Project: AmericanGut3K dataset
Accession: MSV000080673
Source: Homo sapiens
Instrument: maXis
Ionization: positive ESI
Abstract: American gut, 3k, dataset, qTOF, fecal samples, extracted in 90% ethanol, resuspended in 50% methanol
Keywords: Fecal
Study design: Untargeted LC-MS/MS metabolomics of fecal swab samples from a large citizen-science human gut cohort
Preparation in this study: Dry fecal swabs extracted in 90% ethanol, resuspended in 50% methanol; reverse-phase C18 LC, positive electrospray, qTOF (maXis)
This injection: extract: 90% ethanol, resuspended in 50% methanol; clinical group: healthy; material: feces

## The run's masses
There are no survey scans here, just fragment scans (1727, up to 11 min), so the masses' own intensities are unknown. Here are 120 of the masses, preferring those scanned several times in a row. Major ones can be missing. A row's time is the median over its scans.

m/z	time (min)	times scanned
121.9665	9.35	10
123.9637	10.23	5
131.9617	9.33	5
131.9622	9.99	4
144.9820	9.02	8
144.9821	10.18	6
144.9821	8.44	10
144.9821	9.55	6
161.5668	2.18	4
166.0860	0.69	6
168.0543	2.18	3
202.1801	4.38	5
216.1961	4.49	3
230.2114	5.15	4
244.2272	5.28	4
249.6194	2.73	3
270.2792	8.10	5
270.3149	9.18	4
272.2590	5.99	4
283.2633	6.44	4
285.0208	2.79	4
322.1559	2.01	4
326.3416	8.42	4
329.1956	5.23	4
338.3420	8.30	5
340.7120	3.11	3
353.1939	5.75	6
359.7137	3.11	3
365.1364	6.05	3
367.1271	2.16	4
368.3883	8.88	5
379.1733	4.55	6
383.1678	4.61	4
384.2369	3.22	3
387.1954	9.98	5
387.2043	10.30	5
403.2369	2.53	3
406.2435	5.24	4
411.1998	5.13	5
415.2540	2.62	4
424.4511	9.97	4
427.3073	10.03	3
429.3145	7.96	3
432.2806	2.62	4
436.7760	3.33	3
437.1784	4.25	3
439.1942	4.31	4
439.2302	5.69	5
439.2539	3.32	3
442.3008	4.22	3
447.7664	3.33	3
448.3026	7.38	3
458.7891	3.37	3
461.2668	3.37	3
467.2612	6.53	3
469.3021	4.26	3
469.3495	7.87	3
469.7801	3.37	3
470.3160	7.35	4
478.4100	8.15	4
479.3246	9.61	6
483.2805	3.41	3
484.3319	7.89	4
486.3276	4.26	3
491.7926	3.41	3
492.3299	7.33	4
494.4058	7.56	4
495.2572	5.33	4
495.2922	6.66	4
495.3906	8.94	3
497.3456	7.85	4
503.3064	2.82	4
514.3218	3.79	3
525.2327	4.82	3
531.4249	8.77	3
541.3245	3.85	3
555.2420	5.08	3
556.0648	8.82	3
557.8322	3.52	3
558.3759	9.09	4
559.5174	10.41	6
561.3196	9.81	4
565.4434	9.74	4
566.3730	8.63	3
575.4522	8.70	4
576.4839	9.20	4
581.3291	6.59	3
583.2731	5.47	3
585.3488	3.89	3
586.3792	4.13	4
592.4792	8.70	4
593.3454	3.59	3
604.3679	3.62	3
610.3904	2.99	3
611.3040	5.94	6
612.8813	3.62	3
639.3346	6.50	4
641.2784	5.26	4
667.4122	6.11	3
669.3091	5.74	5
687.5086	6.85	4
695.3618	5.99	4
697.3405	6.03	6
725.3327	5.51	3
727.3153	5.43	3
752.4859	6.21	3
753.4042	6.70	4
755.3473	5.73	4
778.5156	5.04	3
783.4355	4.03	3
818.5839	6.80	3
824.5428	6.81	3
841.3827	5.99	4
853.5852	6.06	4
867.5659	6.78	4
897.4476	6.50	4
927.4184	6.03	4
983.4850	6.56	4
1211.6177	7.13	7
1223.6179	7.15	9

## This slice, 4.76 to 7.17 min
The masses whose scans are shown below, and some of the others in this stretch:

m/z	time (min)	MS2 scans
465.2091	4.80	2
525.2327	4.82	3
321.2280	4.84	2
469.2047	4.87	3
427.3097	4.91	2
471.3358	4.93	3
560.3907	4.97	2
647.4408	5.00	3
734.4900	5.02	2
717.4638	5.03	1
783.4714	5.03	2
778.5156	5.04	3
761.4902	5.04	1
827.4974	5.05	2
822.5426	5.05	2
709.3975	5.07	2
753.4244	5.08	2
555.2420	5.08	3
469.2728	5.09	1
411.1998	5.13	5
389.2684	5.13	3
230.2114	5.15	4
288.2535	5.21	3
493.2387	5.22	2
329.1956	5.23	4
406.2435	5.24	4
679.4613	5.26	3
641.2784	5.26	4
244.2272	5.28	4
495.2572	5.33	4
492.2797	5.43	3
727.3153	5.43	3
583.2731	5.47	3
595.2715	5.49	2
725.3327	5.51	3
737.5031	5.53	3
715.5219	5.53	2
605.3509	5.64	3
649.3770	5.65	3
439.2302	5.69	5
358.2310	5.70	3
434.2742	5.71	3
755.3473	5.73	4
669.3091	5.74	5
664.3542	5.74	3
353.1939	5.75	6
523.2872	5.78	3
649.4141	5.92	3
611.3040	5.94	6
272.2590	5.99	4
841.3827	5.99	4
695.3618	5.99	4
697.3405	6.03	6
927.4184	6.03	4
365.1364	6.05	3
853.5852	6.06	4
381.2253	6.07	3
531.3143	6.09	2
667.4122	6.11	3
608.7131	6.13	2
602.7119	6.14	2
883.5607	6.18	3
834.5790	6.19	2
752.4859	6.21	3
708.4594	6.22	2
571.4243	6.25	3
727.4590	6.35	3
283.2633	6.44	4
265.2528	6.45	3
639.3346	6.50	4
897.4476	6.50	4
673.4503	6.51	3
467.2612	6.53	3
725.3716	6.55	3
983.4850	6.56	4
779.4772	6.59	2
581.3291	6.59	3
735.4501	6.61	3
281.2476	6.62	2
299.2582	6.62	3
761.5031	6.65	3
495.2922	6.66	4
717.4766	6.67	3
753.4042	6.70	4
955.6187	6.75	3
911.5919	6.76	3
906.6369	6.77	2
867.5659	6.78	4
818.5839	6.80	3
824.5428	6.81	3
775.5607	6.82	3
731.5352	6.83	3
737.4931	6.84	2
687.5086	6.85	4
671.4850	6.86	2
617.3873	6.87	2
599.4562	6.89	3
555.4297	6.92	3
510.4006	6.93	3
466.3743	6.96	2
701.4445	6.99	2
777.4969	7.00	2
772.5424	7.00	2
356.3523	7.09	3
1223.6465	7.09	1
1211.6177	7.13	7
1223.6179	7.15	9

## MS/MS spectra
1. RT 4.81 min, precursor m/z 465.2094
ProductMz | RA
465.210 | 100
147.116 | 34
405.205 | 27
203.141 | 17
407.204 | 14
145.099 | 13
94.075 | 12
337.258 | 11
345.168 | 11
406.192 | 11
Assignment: Ion formula probably C22H34NaO9+. A better scan would help confirm this.

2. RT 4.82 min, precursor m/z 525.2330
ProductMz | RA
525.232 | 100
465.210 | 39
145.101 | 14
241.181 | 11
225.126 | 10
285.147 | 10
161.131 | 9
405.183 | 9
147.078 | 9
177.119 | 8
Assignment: Ion formula probably C24H38NaO11+. A better scan would help confirm this.
Fragment ions:
- m/z 525.232 C24H38NaO11+ precursor
- m/z 285.147 C18H21O3+
- m/z 241.181 C14H25O3+
- m/z 225.126 C16H17O+
- m/z 161.131 C12H17+
- m/z 147.078 C8H12NaO+
- m/z 145.101 C11H13+

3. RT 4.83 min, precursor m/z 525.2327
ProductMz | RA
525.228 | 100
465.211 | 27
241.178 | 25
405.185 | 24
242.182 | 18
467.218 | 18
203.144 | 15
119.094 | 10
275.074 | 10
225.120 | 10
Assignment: Ion formula probably C24H38NaO11+. A better scan would help confirm this.

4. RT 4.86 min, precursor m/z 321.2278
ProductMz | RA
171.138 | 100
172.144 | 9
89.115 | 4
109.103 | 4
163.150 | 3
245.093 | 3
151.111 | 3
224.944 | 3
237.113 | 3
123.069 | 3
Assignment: Likely 2-[2-[2-(2-hydroxyethoxy)ethoxy]ethoxy]ethyl octanoate, CCCCCCCC(=O)OCCOCCOCCOCCO (C16H32O6, [M+H]+). A better scan would help confirm this.
Candidates for C16H32O6 [M+H]+, with the chance of each:
- 2-[2-[2-(2-hydroxyethoxy)ethoxy]ethoxy]ethyl octanoate, CCCCCCCC(=O)OCCOCCOCCOCCO 0.74
- something else 0.26
Fragment ions:
- m/z 171.138 C10H19O2+ from *CCOC(=O)CCCCCCC

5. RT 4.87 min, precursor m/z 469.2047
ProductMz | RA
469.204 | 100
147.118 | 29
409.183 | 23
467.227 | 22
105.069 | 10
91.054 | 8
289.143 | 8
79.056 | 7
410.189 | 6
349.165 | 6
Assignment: Ion formula probably C21H34NaO10+. A better scan would help confirm this.

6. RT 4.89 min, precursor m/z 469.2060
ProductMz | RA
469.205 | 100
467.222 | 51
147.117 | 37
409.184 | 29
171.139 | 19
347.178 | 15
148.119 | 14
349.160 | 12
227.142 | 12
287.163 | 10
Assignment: Ion formula probably C21H34NaO10+. A better scan would help confirm this.
Fragment ions:
- m/z 469.205 C21H34NaO10+ precursor
- m/z 349.160 C17H26NaO6+
- m/z 227.142 C16H19O+
- m/z 147.117 C11H15+

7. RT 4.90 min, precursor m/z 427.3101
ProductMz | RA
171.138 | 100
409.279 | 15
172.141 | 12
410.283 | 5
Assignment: Formula candidates: C22H43N4O2S+, score 0.38.

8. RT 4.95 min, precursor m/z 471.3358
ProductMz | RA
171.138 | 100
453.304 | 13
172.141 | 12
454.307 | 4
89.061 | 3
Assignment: By mass alone: 171.138 C10H19O2+. Formula candidates: C24H47N4O3S+, score 0.18.

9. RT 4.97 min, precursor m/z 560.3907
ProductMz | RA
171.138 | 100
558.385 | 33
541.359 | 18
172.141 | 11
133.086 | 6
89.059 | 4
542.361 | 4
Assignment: By mass alone: 171.138 C10H19O2+.

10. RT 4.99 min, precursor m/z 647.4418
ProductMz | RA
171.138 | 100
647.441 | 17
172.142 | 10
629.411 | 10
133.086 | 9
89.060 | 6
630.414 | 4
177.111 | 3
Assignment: By mass alone: 171.138 C10H19O2+, 89.060 C4H9O2+.

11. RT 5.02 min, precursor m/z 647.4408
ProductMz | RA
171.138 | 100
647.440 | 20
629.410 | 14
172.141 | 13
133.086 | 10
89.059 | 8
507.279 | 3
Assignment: By mass alone: 171.138 C10H19O2+, 89.059 C4H9O2+.

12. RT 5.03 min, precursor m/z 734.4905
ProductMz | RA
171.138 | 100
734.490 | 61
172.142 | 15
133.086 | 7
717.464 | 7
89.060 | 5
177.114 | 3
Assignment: Likely CCCCCCCC(=O)OCCOCCOCCOCCOCCOCCOCCOCCOCCOCCOCCOCCOCCO (C34H68O15, [M+NH4]+).
Candidates for C34H68O15 [M+NH4]+, with the chance of each:
- CCCCCCCC(=O)OCCOCCOCCOCCOCCOCCOCCOCCOCCOCCOCCOCCOCCO 0.74
- CCCCC(CC)C(=O)OCCOCCOCCOCCOCCOCCOCCOCCOCCOCCOCCOCCOCCO 0.04
- something else 0.22
Fragment ions:
- m/z 734.490 C34H72NO15+ precursor
- m/z 717.464 C34H69O15+ (loss of NH3)
- m/z 171.138 C10H19O2+ from *CCOC(=O)CCCCCCC
- m/z 89.060 C4H9O2+ from *CCOCCO

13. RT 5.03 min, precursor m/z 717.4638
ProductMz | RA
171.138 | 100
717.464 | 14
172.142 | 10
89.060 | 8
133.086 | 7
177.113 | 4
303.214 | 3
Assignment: Elutes with scan 12, and the two masses fit one molecule, C34H68O15, as [M+NH4]+ there and [M+H]+ here. Likely CCCCCCCC(=O)OCCOCCOCCOCCOCCOCCOCCOCCOCCOCCOCCOCCOCCO (C34H68O15, [M+H]+).
Candidates for C34H68O15 [M+H]+, with the chance of each:
- CCCCCCCC(=O)OCCOCCOCCOCCOCCOCCOCCOCCOCCOCCOCCOCCOCCO 0.75
- something else 0.25
Fragment ions:
- m/z 717.464 C34H69O15+ precursor
- m/z 171.138 C10H19O2+ from *CCOC(=O)CCCCCCC
- m/z 89.060 C4H9O2+ from *CCOCCO

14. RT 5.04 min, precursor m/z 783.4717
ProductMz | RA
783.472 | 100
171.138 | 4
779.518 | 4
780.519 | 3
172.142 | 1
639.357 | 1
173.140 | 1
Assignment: Tentatively CCCCCCCC(=O)OCCOCCOCCOCCOCCOCCOCCOCCOCCOCCOCCOCCOCCOCCO (C36H72O16, [M+Na]+).

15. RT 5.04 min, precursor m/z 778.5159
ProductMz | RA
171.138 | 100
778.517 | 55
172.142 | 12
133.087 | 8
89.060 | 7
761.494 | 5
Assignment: Appears at about the same time as scan 14, and together they fit one molecule, C36H72O16, as [M+Na]+ there and [M+NH4]+ here. Likely CCCCCCCC(=O)OCCOCCOCCOCCOCCOCCOCCOCCOCCOCCOCCOCCOCCOCCO (C36H72O16, [M+NH4]+).
Candidates for C36H72O16 [M+NH4]+, with the chance of each:
- CCCCCCCC(=O)OCCOCCOCCOCCOCCOCCOCCOCCOCCOCCOCCOCCOCCOCCO 0.72
- CCCCC(CC)C(=O)OCCOCCOCCOCCOCCOCCOCCOCCOCCOCCOCCOCCOCCOCCO 0.04
- something else 0.24
Fragment ions:
- m/z 778.517 C36H76NO16+ precursor
- m/z 171.138 C10H19O2+ from *CCOC(=O)CCCCCCC
- m/z 89.060 C4H9O2+ from *CCOCCO

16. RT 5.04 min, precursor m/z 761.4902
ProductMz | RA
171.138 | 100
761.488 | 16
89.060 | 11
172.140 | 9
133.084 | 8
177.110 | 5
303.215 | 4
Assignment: Comes out with scan 15, and the two masses fit one molecule, C36H72O16, as [M+NH4]+ there and [M+H]+ here. Tentatively CCCCCCCC(=O)OCCOCCOCCOCCOCCOCCOCCOCCOCCOCCOCCOCCOCCOCCO (C36H72O16, [M+H]+). Likely class: Fatty Acyls.
Candidates for C36H72O16 [M+H]+, with the chance of each:
- CCCCCCCC(=O)OCCOCCOCCOCCOCCOCCOCCOCCOCCOCCOCCOCCOCCOCCO 0.70
- CCCCC(CC)C(=O)OCCOCCOCCOCCOCCOCCOCCOCCOCCOCCOCCOCCOCCOCCO 0.06
- something else 0.24
Fragment ions:
- m/z 761.488 C36H73O16+ precursor
- m/z 303.215 C16H31O5+
- m/z 171.138 C10H19O2+
- m/z 89.060 C4H9O2+

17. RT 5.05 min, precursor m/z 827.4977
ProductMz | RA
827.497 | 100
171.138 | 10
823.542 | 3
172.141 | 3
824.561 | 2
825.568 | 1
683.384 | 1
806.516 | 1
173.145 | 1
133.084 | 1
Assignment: Ion formula probably C38H76NaO17+. Another ion of the same compound would help confirm this.
Fragment ions:
- m/z 827.497 C38H76NaO17+ precursor
- m/z 683.384 C30H60NaO15+
- m/z 171.138 C10H19O2+

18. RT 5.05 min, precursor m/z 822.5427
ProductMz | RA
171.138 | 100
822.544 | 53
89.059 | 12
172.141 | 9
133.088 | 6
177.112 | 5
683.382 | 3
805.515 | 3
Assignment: Likely CCCCCCCC(=O)OCCOCCOCCOCCOCCOCCOCCOCCOCCOCCOCCOCCOCCOCCOCCO (C38H76O17, [M+NH4]+). Likely class: Fatty Acyls.
Candidates for C38H76O17 [M+NH4]+, with the chance of each:
- CCCCCCCC(=O)OCCOCCOCCOCCOCCOCCOCCOCCOCCOCCOCCOCCOCCOCCOCCO 0.73
- CCCCC(CC)C(=O)OCCOCCOCCOCCOCCOCCOCCOCCOCCOCCOCCOCCOCCOCCOCCO 0.04
- something else 0.23
Fragment ions:
- m/z 822.544 C38H80NO17+ precursor
- m/z 177.112 C8H17O4+ from *CCOCCOCCOCCO
- m/z 171.138 C10H19O2+ from *CCOC(=O)CCCCCCC
- m/z 89.059 C4H9O2+ from *CCOCCO

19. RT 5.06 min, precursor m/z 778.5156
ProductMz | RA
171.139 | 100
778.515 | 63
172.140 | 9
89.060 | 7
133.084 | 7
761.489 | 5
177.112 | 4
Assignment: Appears at about the same time as scan 14, and together they fit one molecule, C36H72O16, as [M+Na]+ there and [M+NH4]+ here. The ion is then C36H76NO16+.

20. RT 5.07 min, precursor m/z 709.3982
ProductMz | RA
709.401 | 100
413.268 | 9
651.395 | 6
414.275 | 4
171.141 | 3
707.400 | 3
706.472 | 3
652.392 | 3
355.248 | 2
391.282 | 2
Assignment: The ion is C32H62NaO15+. Another ion of the same compound would help confirm this.

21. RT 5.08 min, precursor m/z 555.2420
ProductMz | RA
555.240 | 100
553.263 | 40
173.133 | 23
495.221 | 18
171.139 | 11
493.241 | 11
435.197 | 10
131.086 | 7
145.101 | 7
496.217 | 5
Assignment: Ion formula probably C25H40NaO12+. Another ion of the same compound would help confirm this.
Fragment ions:
- m/z 555.240 C25H40NaO12+ precursor
- m/z 493.241 C24H38NaO9+ (loss of CH2O3)
- m/z 435.197 C21H32NaO8+
- m/z 173.133 C13H17+
- m/z 171.139 C10H19O2+
- m/z 145.101 C11H13+
- m/z 131.086 C10H11+

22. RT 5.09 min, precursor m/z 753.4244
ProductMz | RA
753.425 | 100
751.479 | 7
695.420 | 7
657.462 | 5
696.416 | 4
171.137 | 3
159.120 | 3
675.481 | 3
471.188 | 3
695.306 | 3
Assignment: The ion is C34H66NaO16+. Another ion of the same compound would help confirm this.

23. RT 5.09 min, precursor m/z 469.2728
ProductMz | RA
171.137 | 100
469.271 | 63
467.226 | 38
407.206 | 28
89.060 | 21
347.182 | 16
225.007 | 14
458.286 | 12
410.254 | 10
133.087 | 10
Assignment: By mass alone: 89.060 C4H9O2+.

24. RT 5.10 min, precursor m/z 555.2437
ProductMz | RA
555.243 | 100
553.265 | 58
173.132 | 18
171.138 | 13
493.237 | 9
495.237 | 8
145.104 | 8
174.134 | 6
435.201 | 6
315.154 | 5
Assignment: Ion formula probably C25H40NaO12+. Another ion of the same compound would help confirm this.

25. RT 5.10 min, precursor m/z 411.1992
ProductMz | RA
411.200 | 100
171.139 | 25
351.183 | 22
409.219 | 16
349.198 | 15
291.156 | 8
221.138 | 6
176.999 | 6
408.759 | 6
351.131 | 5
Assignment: Ion formula probably C19H32NaO8+. A better scan would help confirm this.

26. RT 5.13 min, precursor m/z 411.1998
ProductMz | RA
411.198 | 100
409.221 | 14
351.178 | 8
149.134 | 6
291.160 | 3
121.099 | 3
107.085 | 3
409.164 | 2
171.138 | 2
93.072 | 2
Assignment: Ion formula probably C19H32NaO8+. A better scan would help confirm this.

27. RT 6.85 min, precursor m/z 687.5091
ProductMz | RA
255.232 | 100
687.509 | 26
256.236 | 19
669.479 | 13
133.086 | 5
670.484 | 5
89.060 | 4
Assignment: Ion formula probably C35H73O12+. What was isolated is the M+2 isotope of that ion.

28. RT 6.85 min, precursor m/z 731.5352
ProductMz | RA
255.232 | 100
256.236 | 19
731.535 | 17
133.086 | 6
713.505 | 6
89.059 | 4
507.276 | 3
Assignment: Ion formula probably C37H77O13+. What was isolated is the M+2 isotope of that ion.

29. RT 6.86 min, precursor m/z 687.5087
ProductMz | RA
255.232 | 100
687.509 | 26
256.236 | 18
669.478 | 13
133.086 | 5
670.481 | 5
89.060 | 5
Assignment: Ion C35H73O12+, likely [M+H]+ of C35H72O12; structure open. What was isolated is the M+2 isotope of that ion.

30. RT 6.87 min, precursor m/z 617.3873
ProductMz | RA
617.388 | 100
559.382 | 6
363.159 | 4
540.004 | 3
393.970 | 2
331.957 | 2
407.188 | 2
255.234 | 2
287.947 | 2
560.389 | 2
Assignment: Ion formula probably C30H58NaO11+. A better scan would help confirm this.

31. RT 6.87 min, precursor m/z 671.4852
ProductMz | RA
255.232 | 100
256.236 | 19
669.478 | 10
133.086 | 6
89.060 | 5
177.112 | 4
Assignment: Ion formula probably C36H72KO8+.
Candidates for C36H72O8 [M+K]+, with the chance of each:
- CCCCCCCCCCCCCC(=O)OCCOCCOCCOCCOCCOCCOCCCCCCCCCC (in silico) 0.17
- something else 0.83
Fragment ions:
- m/z 255.232 C16H31O2+

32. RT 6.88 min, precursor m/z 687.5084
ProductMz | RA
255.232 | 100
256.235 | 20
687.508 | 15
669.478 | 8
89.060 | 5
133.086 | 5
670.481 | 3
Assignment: Ion C35H73O12+, likely [M+H]+ of C35H72O12; structure open. What was isolated is the M+2 isotope of that ion.

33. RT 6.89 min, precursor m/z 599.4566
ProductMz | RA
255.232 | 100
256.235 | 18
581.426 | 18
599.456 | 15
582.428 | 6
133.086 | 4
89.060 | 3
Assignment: Ion formula probably C31H65O10+. What was isolated is the M+2 isotope of that ion.

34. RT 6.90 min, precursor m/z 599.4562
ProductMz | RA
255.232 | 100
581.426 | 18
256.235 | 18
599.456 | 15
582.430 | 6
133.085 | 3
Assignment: Ion formula probably C31H65O10+. What was isolated is the M+2 isotope of that ion.

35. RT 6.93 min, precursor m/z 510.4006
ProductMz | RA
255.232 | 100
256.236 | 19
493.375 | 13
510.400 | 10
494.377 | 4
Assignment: [M+NH4]+ of C26H52O8; a weak lead is CCCCCCCCCCCCCC(=O)OCCOCCOCCOCCOCCOCCO or something close to it.
Fragment ions:
- m/z 510.400 C26H56NO8+ precursor
- m/z 493.375 C26H53O8+ (loss of NH3)
- m/z 255.232 C16H31O2+

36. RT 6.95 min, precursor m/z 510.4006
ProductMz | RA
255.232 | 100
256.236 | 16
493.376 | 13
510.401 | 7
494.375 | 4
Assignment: [M+NH4]+ of C26H52O8; a weak lead is CCCCCCCCCCCCCC(=O)OCCOCCOCCOCCOCCOCCO or something close to it.
Fragment ions:
- m/z 510.401 C26H56NO8+ precursor
- m/z 255.232 C16H31O2+

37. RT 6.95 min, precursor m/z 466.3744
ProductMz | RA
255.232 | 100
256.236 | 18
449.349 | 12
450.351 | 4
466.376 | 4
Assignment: [M+NH4]+ of C24H48O7; a weak lead is CCCCCCCCCCCCCC(=O)OCCOCCOCCOCCOCCO or something close to it.
Fragment ions:
- m/z 466.376 C24H52NO7+ precursor
- m/z 449.349 C24H49O7+ (loss of NH3)
- m/z 255.232 C16H31O2+

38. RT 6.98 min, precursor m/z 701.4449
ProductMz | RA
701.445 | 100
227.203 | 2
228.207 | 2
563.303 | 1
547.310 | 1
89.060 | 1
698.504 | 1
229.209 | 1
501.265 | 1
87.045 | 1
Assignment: Ion C35H66NaO12+, likely [M+Na]+ of C35H66O12; structure open. Another ion of the same compound would help confirm this.
Fragment ions:
- m/z 701.445 C35H66NaO12+ precursor
- m/z 501.265 C23H42NaO10+
- m/z 89.060 C4H9O2+
- m/z 87.045 C4H7O2+

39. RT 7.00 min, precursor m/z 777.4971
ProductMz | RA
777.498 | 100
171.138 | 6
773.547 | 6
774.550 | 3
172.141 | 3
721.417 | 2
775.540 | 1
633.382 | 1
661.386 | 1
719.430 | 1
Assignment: Ion formula probably C38H74NaO14+.

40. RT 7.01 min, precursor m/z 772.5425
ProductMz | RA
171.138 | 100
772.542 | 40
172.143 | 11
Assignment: Likely CCCCCCCC(=O)OCCOCCOCCOCCOCCOCCOCCOCCOCCOCCOCCOC(=O)CCCCCCC (C38H74O14, [M+NH4]+).
Candidates for C38H74O14 [M+NH4]+, with the chance of each:
- CCCCCCCC(=O)OCCOCCOCCOCCOCCOCCOCCOCCOCCOCCOCCOC(=O)CCCCCCC 0.72
- CCCCCCCC(=O)OCCOCCOCCOCCOCCOCCOCCOCCOCCOCCOCCOC(=O)C(CC)CCCC 0.06
- CCCCC(CC)C(=O)OCCOCCOCCOCCOCCOCCOCCOCCOCCOCCOCCOC(=O)C(CC)CCCC 0.04
- something else 0.18
Fragment ions:
- m/z 772.542 C38H78NO14+ precursor
- m/z 171.138 C10H19O2+ from *CCOC(=O)CCCCCCC

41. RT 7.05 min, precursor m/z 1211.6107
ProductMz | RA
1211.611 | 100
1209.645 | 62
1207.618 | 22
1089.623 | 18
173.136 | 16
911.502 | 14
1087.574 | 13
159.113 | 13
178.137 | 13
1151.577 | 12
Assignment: No annotation.

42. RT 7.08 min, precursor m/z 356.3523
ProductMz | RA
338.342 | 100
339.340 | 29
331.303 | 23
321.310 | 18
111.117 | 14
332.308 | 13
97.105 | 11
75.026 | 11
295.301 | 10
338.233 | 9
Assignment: Ion C22H46NO2+, likely [M+H]+ of C22H45NO2; structure open.
Fragment ions:
- m/z 338.342 C22H44NO+ (loss of H2O)
- m/z 295.301 C20H39O+ (loss of C2H7NO)
- m/z 111.117 C8H15+

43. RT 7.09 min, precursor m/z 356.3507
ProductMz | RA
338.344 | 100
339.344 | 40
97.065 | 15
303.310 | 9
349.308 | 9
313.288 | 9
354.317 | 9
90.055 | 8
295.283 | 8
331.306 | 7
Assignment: Ion formula probably C22H46NO2+. A better scan would help confirm this.

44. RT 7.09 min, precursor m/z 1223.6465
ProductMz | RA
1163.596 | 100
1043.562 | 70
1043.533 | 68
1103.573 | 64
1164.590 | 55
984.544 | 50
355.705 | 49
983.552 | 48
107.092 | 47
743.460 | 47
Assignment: No annotation.

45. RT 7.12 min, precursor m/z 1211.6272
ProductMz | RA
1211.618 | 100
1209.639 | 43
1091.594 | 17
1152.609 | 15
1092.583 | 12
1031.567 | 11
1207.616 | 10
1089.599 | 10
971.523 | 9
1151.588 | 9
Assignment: Mass differences fit C6H12O6 to 1031.567.

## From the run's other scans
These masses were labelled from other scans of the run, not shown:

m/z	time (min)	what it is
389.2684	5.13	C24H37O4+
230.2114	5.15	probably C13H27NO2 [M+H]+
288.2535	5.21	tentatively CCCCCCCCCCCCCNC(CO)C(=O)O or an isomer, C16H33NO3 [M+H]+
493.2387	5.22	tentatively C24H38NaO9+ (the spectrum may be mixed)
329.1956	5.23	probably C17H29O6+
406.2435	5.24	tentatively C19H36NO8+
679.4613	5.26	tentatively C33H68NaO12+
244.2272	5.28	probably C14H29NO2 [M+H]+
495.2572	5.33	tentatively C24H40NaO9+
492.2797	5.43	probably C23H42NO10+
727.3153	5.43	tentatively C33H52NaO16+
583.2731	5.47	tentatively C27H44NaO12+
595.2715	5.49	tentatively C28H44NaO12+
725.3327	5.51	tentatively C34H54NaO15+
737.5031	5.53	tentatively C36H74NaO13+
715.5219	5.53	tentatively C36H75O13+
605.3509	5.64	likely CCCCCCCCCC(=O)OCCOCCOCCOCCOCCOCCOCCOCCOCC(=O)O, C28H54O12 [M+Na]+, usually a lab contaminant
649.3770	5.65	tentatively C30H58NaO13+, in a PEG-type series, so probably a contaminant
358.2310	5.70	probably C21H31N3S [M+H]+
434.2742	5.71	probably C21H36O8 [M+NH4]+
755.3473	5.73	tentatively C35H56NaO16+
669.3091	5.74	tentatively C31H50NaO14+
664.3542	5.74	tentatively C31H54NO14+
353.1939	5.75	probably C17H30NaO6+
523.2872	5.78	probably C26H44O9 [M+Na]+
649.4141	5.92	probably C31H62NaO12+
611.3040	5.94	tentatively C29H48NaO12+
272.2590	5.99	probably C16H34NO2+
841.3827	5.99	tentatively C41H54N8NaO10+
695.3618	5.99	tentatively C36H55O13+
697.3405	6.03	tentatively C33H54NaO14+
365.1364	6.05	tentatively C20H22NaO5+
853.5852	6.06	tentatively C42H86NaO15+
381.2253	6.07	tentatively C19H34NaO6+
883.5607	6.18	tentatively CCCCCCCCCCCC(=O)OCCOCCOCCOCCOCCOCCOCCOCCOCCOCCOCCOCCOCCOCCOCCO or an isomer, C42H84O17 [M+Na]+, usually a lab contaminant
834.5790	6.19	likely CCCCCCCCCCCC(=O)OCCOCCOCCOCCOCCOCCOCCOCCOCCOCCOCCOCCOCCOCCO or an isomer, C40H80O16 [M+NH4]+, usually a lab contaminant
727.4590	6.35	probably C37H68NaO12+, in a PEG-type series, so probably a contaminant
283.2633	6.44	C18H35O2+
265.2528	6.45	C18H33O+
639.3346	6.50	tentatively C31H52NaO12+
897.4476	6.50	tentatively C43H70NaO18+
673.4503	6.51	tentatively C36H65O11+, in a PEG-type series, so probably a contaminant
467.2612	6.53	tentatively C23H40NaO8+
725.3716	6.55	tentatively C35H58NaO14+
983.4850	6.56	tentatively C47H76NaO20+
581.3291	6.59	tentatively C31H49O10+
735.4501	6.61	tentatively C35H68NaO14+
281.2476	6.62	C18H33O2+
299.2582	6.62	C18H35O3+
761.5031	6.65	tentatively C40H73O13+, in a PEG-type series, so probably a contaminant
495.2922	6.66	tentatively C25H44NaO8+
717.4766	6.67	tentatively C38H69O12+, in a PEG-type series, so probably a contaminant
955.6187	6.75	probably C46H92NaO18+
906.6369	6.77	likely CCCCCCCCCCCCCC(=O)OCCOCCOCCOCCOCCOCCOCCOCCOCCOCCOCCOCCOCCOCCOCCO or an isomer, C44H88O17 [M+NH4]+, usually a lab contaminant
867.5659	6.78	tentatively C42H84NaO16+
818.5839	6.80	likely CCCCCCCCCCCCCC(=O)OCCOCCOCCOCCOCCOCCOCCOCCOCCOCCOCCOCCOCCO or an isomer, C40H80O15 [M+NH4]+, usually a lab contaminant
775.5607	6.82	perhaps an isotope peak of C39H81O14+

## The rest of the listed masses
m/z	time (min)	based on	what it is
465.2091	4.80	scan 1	tentatively C22H34NaO9+
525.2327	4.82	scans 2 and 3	tentatively C24H38NaO11+
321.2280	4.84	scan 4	likely 2-[2-[2-(2-hydroxyethoxy)ethoxy]ethoxy]ethyl octanoate, C16H32O6 [M+H]+, usually a lab contaminant
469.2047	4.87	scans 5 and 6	tentatively C21H34NaO10+
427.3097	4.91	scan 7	unlabelled
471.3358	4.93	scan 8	unlabelled
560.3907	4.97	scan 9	unlabelled
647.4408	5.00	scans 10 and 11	unlabelled
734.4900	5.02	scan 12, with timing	probably [M+NH4]+ of the molecule that gives 717.4638 (C34H68O15), usually a lab contaminant
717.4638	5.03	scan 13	likely CCCCCCCC(=O)OCCOCCOCCOCCOCCOCCOCCOCCOCCOCCOCCOCCOCCO, C34H68O15 [M+H]+, usually a lab contaminant
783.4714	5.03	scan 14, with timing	probably [M+Na]+ of the molecule that gives 778.5156 (C36H72O16), usually a lab contaminant
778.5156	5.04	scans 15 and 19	likely CCCCCCCC(=O)OCCOCCOCCOCCOCCOCCOCCOCCOCCOCCOCCOCCOCCOCCO, C36H72O16 [M+NH4]+, usually a lab contaminant
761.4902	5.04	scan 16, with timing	probably [M+H]+ of the molecule that gives 778.5156 (C36H72O16), usually a lab contaminant
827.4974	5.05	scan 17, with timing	probably [M+Na]+ of the molecule that gives 822.5426 (C38H76O17), usually a lab contaminant
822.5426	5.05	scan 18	likely CCCCCCCC(=O)OCCOCCOCCOCCOCCOCCOCCOCCOCCOCCOCCOCCOCCOCCOCCO, C38H76O17 [M+NH4]+, usually a lab contaminant
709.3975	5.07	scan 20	probably C32H62NaO15+
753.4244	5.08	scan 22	probably C34H66NaO16+
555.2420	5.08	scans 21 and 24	tentatively C25H40NaO12+
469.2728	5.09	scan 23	unlabelled
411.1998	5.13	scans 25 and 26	tentatively C19H32NaO8+
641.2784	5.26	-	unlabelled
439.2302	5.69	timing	probably [M+Na]+ of the molecule that gives 434.2742 (C21H36O8)
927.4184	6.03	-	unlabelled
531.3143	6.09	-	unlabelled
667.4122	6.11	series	likely an ethoxylated polymer, in a series with steps of C2H4O
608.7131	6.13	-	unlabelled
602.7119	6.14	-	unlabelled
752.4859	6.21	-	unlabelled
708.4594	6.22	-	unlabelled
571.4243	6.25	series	likely an ethoxylated polymer, in a series with steps of C2H4O
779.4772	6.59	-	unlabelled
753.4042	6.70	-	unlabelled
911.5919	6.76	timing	probably [M+Na]+ of the molecule that gives 906.6369 (C44H88O17), usually a lab contaminant
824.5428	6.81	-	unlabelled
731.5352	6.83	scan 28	perhaps an isotope peak of C37H77O13+
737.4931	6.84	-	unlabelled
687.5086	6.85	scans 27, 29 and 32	perhaps an isotope peak of C35H73O12+
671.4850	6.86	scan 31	tentatively C36H72KO8+
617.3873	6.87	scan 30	tentatively C30H58NaO11+, in a PEG-type series, so probably a contaminant
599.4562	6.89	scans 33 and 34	perhaps an isotope peak of C31H65O10+
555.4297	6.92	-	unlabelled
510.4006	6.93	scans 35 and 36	tentatively CCCCCCCCCCCCCC(=O)OCCOCCOCCOCCOCCOCCO or an isomer, C26H52O8 [M+NH4]+, usually a lab contaminant
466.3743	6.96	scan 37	tentatively CCCCCCCCCCCCCC(=O)OCCOCCOCCOCCOCCO or an isomer, C24H48O7 [M+NH4]+, usually a lab contaminant
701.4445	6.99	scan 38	probably C35H66O12 [M+Na]+
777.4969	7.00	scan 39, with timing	probably [M+Na]+ of the molecule that gives 772.5424 (C38H74O14), usually a lab contaminant
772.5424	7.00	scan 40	likely CCCCCCCC(=O)OCCOCCOCCOCCOCCOCCOCCOCCOCCOCCOCCOC(=O)CCCCCCC, C38H74O14 [M+NH4]+, usually a lab contaminant
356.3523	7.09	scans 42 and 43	probably C22H45NO2 [M+H]+
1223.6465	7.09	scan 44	unlabelled
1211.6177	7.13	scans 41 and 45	unlabelled
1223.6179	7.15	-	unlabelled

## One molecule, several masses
- At 5.03 min, 2 masses probably come from one molecule, likely CCCCCCCC(=O)OCCOCCOCCOCCOCCOCCOCCOCCOCCOCCOCCOCCOCCO (C34H68O15), usually a lab contaminant: 717.4638 [M+H]+ and 734.4900 [M+NH4]+.
- At 5.04 min, 3 masses probably come from one molecule, likely CCCCCCCC(=O)OCCOCCOCCOCCOCCOCCOCCOCCOCCOCCOCCOCCOCCOCCO (C36H72O16), usually a lab contaminant: 778.5156 [M+NH4]+, 761.4902 [M+H]+ and 783.4714 [M+Na]+.
- At 5.05 min, 2 masses probably come from one molecule, likely CCCCCCCC(=O)OCCOCCOCCOCCOCCOCCOCCOCCOCCOCCOCCOCCOCCOCCOCCO (C38H76O17), usually a lab contaminant: 822.5426 [M+NH4]+ and 827.4974 [M+Na]+.
- At 5.71 min, 2 masses probably come from one molecule, C21H36O8: 434.2742 [M+NH4]+ and 439.2302 [M+Na]+.
- At 6.77 min, 2 masses probably come from one molecule, likely CCCCCCCCCCCCCC(=O)OCCOCCOCCOCCOCCOCCOCCOCCOCCOCCOCCOCCOCCOCCOCCO or an isomer (C44H88O17), usually a lab contaminant: 906.6369 [M+NH4]+ and 911.5919 [M+Na]+.
- At 7.00 min, 2 masses probably come from one molecule, likely CCCCCCCC(=O)OCCOCCOCCOCCOCCOCCOCCOCCOCCOCCOCCOC(=O)CCCCCCC (C38H74O14), usually a lab contaminant: 772.5424 [M+NH4]+ and 777.4969 [M+Na]+.